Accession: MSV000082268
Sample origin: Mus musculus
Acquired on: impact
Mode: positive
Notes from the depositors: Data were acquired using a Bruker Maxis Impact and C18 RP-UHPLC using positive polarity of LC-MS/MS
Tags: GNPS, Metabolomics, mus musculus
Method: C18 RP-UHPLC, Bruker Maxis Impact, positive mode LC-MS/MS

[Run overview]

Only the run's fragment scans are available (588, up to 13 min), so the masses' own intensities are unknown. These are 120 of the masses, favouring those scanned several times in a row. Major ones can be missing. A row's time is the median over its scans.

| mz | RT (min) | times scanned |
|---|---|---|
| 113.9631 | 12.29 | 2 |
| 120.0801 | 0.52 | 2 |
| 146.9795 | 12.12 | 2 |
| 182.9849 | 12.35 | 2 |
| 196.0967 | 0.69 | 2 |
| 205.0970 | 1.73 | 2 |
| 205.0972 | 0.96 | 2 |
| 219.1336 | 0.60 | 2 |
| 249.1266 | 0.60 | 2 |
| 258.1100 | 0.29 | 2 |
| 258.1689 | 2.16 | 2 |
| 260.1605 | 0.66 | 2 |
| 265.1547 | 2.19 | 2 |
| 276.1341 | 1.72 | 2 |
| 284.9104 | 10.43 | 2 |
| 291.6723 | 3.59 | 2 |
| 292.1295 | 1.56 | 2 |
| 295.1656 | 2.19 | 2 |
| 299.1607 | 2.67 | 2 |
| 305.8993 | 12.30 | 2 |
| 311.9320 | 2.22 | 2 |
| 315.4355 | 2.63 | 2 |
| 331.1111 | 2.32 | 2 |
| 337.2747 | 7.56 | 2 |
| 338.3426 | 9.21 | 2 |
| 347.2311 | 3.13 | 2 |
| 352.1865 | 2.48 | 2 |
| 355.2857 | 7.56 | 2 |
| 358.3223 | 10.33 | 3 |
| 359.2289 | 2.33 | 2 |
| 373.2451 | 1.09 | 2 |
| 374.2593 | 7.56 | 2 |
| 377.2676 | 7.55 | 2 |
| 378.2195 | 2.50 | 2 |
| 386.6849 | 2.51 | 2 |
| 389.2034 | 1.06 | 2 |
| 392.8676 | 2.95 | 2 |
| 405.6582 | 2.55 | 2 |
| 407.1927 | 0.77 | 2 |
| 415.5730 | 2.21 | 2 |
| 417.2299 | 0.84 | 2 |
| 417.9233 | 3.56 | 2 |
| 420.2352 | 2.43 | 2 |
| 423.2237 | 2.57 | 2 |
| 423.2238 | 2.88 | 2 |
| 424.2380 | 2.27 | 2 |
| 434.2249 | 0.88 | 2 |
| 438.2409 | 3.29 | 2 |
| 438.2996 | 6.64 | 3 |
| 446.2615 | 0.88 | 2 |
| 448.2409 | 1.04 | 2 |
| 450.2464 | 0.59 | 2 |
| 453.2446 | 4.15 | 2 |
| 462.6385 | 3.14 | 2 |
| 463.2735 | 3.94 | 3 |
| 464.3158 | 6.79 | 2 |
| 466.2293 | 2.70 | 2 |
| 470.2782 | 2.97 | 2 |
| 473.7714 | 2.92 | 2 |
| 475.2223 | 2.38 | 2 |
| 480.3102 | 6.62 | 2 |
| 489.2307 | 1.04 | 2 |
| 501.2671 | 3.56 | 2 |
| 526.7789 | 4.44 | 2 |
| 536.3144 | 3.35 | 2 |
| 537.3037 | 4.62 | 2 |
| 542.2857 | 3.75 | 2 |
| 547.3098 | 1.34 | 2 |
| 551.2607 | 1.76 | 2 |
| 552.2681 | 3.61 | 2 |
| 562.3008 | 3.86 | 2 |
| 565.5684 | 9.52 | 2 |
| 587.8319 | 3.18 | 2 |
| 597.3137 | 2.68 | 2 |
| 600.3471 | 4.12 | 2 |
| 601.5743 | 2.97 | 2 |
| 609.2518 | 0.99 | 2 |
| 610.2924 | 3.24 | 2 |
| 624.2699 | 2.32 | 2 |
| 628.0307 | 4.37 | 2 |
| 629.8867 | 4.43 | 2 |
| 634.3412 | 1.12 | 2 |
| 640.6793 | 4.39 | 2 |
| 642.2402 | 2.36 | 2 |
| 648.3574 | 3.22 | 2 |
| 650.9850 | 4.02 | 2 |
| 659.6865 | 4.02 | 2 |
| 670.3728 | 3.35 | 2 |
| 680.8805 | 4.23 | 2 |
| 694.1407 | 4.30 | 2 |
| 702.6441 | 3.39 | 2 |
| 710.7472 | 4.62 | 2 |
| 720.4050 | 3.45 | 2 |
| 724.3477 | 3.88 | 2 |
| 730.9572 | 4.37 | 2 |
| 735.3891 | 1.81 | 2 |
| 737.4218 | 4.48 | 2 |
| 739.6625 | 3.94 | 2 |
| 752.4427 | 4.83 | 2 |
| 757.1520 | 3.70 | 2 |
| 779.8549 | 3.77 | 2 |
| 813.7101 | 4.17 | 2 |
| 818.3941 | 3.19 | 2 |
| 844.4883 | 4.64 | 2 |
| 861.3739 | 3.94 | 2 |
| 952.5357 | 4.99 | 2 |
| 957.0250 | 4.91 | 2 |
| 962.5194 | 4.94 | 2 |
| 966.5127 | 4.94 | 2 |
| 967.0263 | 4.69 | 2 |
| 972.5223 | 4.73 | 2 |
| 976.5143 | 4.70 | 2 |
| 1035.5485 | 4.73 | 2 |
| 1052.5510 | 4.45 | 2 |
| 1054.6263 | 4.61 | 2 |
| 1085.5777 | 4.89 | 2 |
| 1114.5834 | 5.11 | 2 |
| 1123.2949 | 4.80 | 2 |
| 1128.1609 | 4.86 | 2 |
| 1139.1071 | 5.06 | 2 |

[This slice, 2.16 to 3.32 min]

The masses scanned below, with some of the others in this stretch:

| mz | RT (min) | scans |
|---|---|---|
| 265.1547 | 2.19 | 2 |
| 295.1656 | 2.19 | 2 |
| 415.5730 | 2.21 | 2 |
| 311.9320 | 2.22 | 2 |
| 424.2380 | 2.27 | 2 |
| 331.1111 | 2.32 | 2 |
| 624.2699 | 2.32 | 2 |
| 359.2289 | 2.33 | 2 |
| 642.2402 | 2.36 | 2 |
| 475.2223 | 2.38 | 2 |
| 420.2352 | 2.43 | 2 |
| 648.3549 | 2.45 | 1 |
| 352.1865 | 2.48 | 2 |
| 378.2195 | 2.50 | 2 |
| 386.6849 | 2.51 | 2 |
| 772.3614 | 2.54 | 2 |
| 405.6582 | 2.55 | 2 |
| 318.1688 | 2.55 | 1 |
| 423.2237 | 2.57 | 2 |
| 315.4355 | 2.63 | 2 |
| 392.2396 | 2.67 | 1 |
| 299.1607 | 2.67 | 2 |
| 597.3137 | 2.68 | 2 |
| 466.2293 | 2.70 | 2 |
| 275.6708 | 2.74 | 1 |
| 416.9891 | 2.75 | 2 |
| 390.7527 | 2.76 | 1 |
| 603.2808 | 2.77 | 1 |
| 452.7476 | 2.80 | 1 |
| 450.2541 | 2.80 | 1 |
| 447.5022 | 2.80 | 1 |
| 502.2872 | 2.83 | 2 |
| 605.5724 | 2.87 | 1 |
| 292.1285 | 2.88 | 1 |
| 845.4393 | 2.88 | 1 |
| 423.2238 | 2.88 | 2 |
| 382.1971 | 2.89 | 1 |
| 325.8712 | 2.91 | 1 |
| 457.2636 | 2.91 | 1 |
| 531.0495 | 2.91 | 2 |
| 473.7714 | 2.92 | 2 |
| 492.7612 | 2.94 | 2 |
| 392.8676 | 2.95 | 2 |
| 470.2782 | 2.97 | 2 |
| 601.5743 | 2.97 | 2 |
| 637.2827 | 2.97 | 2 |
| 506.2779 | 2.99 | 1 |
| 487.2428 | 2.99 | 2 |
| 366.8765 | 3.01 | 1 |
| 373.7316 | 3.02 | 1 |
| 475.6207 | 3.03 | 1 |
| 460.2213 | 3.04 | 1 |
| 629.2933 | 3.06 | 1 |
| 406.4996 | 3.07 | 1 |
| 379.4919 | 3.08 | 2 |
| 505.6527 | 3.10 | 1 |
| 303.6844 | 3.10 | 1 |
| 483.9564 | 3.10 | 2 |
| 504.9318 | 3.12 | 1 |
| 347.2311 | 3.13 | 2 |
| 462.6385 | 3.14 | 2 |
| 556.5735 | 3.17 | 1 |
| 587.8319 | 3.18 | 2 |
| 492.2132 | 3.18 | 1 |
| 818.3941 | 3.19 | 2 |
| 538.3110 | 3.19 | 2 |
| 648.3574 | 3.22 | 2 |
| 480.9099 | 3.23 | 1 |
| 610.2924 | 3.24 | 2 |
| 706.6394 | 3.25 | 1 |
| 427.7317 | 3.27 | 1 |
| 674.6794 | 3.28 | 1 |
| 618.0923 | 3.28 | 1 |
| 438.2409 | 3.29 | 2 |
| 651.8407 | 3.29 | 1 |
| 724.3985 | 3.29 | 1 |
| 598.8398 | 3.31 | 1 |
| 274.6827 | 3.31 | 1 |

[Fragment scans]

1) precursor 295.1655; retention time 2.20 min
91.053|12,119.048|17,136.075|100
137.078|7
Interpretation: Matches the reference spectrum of H-Tyr-Leu-OH. Formula C15H22N2O4, ion [M+H]+, structure CC(C)CC(NC(=O)C(N)Cc1ccc(O)cc1)C(=O)O. Could also be H-Tyr-Ile-OH (CCC(C)C(NC(=O)C(N)Cc1ccc(O)cc1)C(=O)O).
Annotated peaks:
91.053 C7H7+
119.048 C8H7O+
136.075 C8H10NO+

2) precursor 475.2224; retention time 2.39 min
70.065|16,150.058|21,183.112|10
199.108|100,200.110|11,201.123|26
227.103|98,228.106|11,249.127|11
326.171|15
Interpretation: Likely formula C20H34N4O7S ([M+H]+, ion C20H35N4O7S+).
Candidates for C20H34N4O7S [M+H]+, with the chance of each:
CSCCC(NC(=O)C(NC(=O)C(CCC(=O)O)NC(=O)C1CCCN1)C(C)C)C(=O)O (in silico) (0.23)
other (0.77)
Annotated peaks:
70.065 C4H8N+
150.058 C5H12NO2S+
183.112 C9H15N2O2+
199.108 C9H15N2O3+
201.123 C9H17N2O3+
227.103 C10H15N2O4+
326.171 C15H24N3O5+

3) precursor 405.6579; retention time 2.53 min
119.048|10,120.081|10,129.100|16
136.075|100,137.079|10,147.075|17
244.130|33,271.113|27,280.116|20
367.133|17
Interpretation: No annotation.

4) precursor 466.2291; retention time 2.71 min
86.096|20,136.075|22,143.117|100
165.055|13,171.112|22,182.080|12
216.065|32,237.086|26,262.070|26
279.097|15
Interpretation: Likely formula C21H31N5O7 ([M+H]+, ion C21H32N5O7+).
Candidates for C21H31N5O7 [M+H]+, with the chance of each:
CC(C)CC(NC(=O)CN)C(=O)NC(CC(N)=O)C(=O)NC(Cc1ccc(O)cc1)C(=O)O (in silico) (0.17)
CCC(C)C(NC(=O)CN)C(=O)NC(CC(N)=O)C(=O)NC(Cc1ccc(O)cc1)C(=O)O (in silico) (0.03)
other (0.80)
Annotated peaks:
86.096 C5H12N+
136.075 C8H10NO+
143.117 C7H15N2O+
165.055 C9H9O3+
171.112 C8H15N2O2+
182.080 C9H12NO3+
216.065 C12H10NO3+
237.086 C11H13N2O4+
262.070 C13H12NO5+
279.097 C13H15N2O5+

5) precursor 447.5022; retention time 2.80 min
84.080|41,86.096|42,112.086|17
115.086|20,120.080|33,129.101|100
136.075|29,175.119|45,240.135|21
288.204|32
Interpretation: By mass alone: 115.086 C5H11N2O+, 112.086 C5H10N3+, 86.096 C5H12N+, 84.080 C5H10N+.

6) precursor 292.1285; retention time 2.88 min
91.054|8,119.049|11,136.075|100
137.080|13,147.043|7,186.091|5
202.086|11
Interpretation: The ion is C14H18N3O4+.
Candidates, with the chance of each:
NC(Cc1ccc(O)cc1)C(=O)NC1CCC(=O)NC1=O as [M+H]+ (0.15)
tyrosylglutamine, NC(=O)CCC(NC(=O)C(N)Cc1ccc(O)cc1)C(=O)O as [M+H-H2O]+ (0.13)
other (0.72)
Annotated peaks:
91.054 C7H7+
119.049 C8H7O+
136.075 C8H10NO+
147.043 C9H7O2+
186.091 C12H12NO+
202.086 C12H12NO2+

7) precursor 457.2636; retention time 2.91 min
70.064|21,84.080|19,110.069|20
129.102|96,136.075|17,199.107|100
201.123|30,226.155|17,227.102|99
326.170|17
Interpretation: Likely formula C21H36N4O7 ([M+H]+, ion C21H37N4O7+).
Annotated peaks:
70.064 C4H8N+
84.080 C5H10N+
129.102 C6H13N2O+
136.075 C8H10NO+
199.107 C9H15N2O3+
201.123 C9H17N2O3+
226.155 C11H20N3O2+
227.102 C10H15N2O4+
326.170 C15H24N3O5+

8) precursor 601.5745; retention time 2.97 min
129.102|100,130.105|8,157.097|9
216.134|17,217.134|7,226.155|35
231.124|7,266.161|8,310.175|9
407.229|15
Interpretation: Unassigned.

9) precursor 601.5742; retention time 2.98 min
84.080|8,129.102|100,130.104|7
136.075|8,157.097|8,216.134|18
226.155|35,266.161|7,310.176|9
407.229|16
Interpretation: By mass alone: 84.080 C5H10N+.

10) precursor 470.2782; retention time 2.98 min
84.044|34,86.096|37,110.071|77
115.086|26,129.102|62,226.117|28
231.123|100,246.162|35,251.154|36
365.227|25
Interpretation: By mass alone: 115.086 C5H11N2O+, 110.071 C5H8N3+, 86.096 C5H12N+, 84.044 C4H6NO+.

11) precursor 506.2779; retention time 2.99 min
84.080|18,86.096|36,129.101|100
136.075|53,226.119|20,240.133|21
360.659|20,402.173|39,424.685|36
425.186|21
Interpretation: By mass alone: 86.096 C5H12N+, 84.080 C5H10N+.

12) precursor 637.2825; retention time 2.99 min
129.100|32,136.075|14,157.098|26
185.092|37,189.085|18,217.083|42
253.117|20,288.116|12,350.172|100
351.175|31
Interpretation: Likely formula C28H40N6O11 ([M+H]+, ion C28H41N6O11+). This scan alone may not settle the call.
Annotated peaks:
136.075 C8H10NO+
157.098 C7H13N2O2+
185.092 C8H13N2O3+
253.117 C12H17N2O4+

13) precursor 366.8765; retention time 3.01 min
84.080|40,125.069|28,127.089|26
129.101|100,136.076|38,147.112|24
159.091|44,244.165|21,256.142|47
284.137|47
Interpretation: By mass alone: 159.091 C10H11N2+, 147.112 C6H15N2O2+, 136.076 C8H10NO+, 84.080 C5H10N+.

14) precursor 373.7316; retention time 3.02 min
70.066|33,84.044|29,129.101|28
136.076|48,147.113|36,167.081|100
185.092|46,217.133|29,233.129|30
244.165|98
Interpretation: By mass alone: 136.076 C8H10NO+, 84.044 C4H6NO+, 70.066 C4H8N+.

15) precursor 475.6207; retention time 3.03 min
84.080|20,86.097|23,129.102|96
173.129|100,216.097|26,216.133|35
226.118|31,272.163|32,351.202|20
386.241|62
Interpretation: By mass alone: 129.102 C6H13N2O+, 86.097 C5H12N+, 84.080 C5H10N+.

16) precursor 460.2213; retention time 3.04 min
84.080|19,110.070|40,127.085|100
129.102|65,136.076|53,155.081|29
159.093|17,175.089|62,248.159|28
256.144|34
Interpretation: Best ion formula, uncertain: C22H30N5O6+.
Annotated peaks:
84.080 C5H10N+
129.102 C6H13N2O+
136.076 C8H10NO+
155.081 C7H11N2O2+
248.159 C10H22N3O4+
256.144 C15H18N3O+

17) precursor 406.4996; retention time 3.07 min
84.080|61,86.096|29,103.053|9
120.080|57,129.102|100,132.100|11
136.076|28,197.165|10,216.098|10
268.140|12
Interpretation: By mass alone: 86.096 C5H12N+, 84.080 C5H10N+.

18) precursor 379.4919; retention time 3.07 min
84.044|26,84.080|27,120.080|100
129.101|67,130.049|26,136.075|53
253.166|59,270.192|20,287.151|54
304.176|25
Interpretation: By mass alone: 130.049 C5H8NO3+, 84.080 C5H10N+, 84.044 C4H6NO+.

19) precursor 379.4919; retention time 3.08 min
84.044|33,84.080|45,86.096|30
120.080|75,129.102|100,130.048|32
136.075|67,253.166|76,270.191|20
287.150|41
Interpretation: By mass alone: 86.096 C5H12N+, 84.080 C5H10N+, 84.044 C4H6NO+.

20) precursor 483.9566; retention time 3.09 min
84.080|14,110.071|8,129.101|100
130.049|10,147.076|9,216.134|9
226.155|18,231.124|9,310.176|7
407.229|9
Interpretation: By mass alone: 147.076 C5H11N2O3+, 130.049 C5H8NO3+, 110.071 C5H8N3+, 84.080 C5H10N+.

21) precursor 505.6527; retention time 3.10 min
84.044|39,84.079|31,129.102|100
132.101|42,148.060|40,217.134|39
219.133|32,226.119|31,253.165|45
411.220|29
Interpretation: By mass alone: 84.044 C4H6NO+.

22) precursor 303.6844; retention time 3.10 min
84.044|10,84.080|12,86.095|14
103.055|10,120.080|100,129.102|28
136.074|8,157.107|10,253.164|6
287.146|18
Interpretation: By mass alone: 103.055 C8H7+, 84.080 C5H10N+, 84.044 C4H6NO+.

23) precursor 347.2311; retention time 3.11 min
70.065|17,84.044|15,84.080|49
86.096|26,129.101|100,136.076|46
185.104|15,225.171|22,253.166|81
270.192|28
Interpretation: By mass alone: 136.076 C8H10NO+, 86.096 C5H12N+, 84.080 C5H10N+, 84.044 C4H6NO+, 70.065 C4H8N+.

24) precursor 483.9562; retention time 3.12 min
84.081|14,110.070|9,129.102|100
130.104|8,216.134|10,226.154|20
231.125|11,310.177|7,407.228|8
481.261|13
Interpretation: By mass alone: 110.070 C5H8N3+, 84.081 C5H10N+.

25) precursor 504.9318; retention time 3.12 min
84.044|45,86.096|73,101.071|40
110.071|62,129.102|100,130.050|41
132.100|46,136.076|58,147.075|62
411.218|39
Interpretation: By mass alone: 147.075 C5H11N2O3+, 136.076 C8H10NO+, 130.050 C5H8NO3+, 110.071 C5H8N3+, 101.071 C4H9N2O+, 86.096 C5H12N+, 84.044 C4H6NO+.

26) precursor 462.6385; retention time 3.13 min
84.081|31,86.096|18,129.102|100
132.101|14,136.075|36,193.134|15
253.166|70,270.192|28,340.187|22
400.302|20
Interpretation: By mass alone: 86.096 C5H12N+, 84.081 C5H10N+.

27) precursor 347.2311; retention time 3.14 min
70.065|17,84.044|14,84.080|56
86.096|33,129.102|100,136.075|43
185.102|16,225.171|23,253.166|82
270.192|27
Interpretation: By mass alone: 86.096 C5H12N+, 84.080 C5H10N+, 84.044 C4H6NO+, 70.065 C4H8N+.

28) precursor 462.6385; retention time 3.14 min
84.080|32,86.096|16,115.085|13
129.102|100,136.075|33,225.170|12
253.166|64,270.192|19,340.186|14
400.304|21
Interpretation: By mass alone: 115.085 C5H11N2O+, 86.096 C5H12N+, 84.080 C5H10N+.

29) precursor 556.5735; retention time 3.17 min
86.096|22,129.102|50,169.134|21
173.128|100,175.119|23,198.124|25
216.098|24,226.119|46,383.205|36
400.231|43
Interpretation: By mass alone: 169.134 C9H17N2O+, 86.096 C5H12N+.

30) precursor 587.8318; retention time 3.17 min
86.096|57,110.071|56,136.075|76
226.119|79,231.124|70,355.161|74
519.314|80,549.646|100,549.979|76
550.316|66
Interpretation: By mass alone: 86.096 C5H12N+.

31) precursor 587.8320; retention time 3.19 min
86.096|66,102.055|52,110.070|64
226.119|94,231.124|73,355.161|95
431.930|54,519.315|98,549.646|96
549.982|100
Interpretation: By mass alone: 110.070 C5H8N3+, 102.055 C4H8NO2+, 86.096 C5H12N+.

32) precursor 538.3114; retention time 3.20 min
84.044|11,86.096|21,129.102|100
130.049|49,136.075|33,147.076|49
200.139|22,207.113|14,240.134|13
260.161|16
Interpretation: By mass alone: 130.049 C5H8NO3+, 86.096 C5H12N+, 84.044 C4H6NO+.

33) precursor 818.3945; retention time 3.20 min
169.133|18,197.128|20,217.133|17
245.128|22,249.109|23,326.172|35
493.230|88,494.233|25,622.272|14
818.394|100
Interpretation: Likely formula C38H55N7O13 ([M+H]+, ion C38H56N7O13+).
Candidates for C38H55N7O13 [M+H]+, with the chance of each:
CC(C)C(NC(=O)C1CCCN1)C(=O)NC(CCC(=O)O)C(=O)N1CCCC1C(=O)NC(Cc1ccccc1)C(=O)NC(C(=O)NC(CCC(=O)O)C(=O)O)C(C)O (in silico) (0.19)
other (0.81)
Annotated peaks:
169.133 C9H17N2O+
197.128 C10H17N2O2+
217.133 C13H17N2O+
245.128 C14H17N2O2+
249.109 C10H13N6O2+
818.394 precursor

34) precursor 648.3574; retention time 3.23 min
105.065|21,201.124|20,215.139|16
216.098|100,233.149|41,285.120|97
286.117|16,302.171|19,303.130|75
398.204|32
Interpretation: Likely formula C27H49N7O11 ([M+H]+, ion C27H50N7O11+).
Annotated peaks:
105.065 C3H9N2O2+
201.124 C9H17N2O3+
215.139 C10H19N2O3+
286.117 C15H16N3O3+

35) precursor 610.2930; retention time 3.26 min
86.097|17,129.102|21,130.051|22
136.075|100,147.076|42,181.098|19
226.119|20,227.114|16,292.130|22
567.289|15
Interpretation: By mass alone: 86.097 C5H12N+.

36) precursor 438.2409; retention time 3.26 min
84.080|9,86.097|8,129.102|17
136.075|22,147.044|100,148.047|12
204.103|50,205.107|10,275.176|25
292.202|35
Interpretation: Tentatively Dicoumaroyl Spermidine, O=C(C=Cc1ccc(O)cc1)NCCCCNCCCNC(=O)C=Cc1ccc(O)cc1 (C25H31N3O4, [M+H]+).
Candidates for C25H31N3O4 [M+H]+, with the chance of each:
Dicoumaroyl Spermidine, O=C(C=Cc1ccc(O)cc1)NCCCCNCCCNC(=O)C=Cc1ccc(O)cc1 (0.56)
O=C1CC(c2ccc(O)cc2)NCCCN(C(=O)C=Cc2ccc(O)cc2)CCCCN1 (0.14)
other (0.30)
Annotated peaks:
84.080 C5H10N+
86.097 C5H12N+
129.102 C6H13N2O+
136.075 C8H10NO+
147.044 C9H7O2+
275.176 C16H23N2O2+
292.202 C16H26N3O2+

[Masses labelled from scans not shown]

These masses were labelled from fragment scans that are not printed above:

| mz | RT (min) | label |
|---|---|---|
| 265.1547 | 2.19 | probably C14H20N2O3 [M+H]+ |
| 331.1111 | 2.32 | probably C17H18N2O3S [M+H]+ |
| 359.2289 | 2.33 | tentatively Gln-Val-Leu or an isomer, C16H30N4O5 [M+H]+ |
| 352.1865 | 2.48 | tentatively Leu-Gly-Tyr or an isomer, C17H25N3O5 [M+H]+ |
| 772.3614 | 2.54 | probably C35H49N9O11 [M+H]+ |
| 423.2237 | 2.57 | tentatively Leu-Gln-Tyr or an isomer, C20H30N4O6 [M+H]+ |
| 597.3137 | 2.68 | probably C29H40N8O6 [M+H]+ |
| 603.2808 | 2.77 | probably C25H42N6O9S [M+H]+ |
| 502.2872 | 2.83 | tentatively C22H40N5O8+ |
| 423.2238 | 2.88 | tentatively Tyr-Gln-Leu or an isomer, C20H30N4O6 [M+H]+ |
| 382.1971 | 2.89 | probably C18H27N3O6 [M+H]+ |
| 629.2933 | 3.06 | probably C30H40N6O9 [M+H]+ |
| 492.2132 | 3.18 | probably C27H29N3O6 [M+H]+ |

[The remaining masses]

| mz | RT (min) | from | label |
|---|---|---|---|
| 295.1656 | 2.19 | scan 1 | putatively H-Tyr-Leu-OH or an isomer, C15H22N2O4 [M+H]+ |
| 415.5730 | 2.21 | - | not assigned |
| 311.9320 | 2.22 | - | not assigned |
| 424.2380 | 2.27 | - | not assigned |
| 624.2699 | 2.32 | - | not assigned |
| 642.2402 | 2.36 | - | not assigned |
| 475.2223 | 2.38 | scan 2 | probably C20H34N4O7S [M+H]+ |
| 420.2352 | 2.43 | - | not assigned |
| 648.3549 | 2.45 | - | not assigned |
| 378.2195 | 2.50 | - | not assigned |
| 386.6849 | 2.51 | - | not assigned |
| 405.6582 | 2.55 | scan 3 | not assigned |
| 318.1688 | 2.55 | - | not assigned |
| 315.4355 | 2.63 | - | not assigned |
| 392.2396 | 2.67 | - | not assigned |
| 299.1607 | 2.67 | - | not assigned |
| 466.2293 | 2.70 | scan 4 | probably C21H31N5O7 [M+H]+ |
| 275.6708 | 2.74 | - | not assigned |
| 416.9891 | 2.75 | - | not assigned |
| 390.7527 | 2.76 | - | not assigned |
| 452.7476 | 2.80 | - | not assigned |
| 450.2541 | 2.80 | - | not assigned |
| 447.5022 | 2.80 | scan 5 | not assigned |
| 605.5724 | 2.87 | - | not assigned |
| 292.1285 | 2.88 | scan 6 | C14H18N3O4+ |
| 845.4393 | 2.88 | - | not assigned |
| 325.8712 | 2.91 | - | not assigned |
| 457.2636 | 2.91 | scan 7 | probably C21H36N4O7 [M+H]+ |
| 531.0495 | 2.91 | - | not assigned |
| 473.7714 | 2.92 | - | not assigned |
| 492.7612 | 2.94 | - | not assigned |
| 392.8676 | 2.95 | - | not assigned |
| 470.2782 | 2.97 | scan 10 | not assigned |
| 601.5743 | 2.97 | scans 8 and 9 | not assigned |
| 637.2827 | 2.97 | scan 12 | probably C28H40N6O11 [M+H]+ |
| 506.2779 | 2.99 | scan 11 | not assigned |
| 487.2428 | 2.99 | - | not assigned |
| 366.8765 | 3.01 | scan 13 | not assigned |
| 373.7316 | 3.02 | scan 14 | not assigned |
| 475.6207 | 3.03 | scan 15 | not assigned |
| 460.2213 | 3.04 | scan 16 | tentatively C22H30N5O6+ |
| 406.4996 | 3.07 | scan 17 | not assigned |
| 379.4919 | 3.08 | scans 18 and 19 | not assigned |
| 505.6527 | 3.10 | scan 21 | not assigned |
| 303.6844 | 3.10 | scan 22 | not assigned |
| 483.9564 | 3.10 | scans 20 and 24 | not assigned |
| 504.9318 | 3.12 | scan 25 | not assigned |
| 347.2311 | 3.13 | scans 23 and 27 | not assigned |
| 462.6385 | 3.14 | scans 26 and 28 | not assigned |
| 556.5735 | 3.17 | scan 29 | not assigned |
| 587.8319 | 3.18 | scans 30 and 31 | not assigned |
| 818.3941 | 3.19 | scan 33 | probably C38H55N7O13 [M+H]+ |
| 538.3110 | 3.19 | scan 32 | not assigned |
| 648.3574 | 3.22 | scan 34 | probably C27H49N7O11 [M+H]+ |
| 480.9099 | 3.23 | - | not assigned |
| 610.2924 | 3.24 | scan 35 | not assigned |
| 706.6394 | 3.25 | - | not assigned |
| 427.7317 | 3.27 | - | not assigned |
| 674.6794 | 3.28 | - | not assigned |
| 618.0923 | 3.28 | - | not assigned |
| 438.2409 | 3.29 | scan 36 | tentatively Dicoumaroyl Spermidine, C25H31N3O4 [M+H]+ |
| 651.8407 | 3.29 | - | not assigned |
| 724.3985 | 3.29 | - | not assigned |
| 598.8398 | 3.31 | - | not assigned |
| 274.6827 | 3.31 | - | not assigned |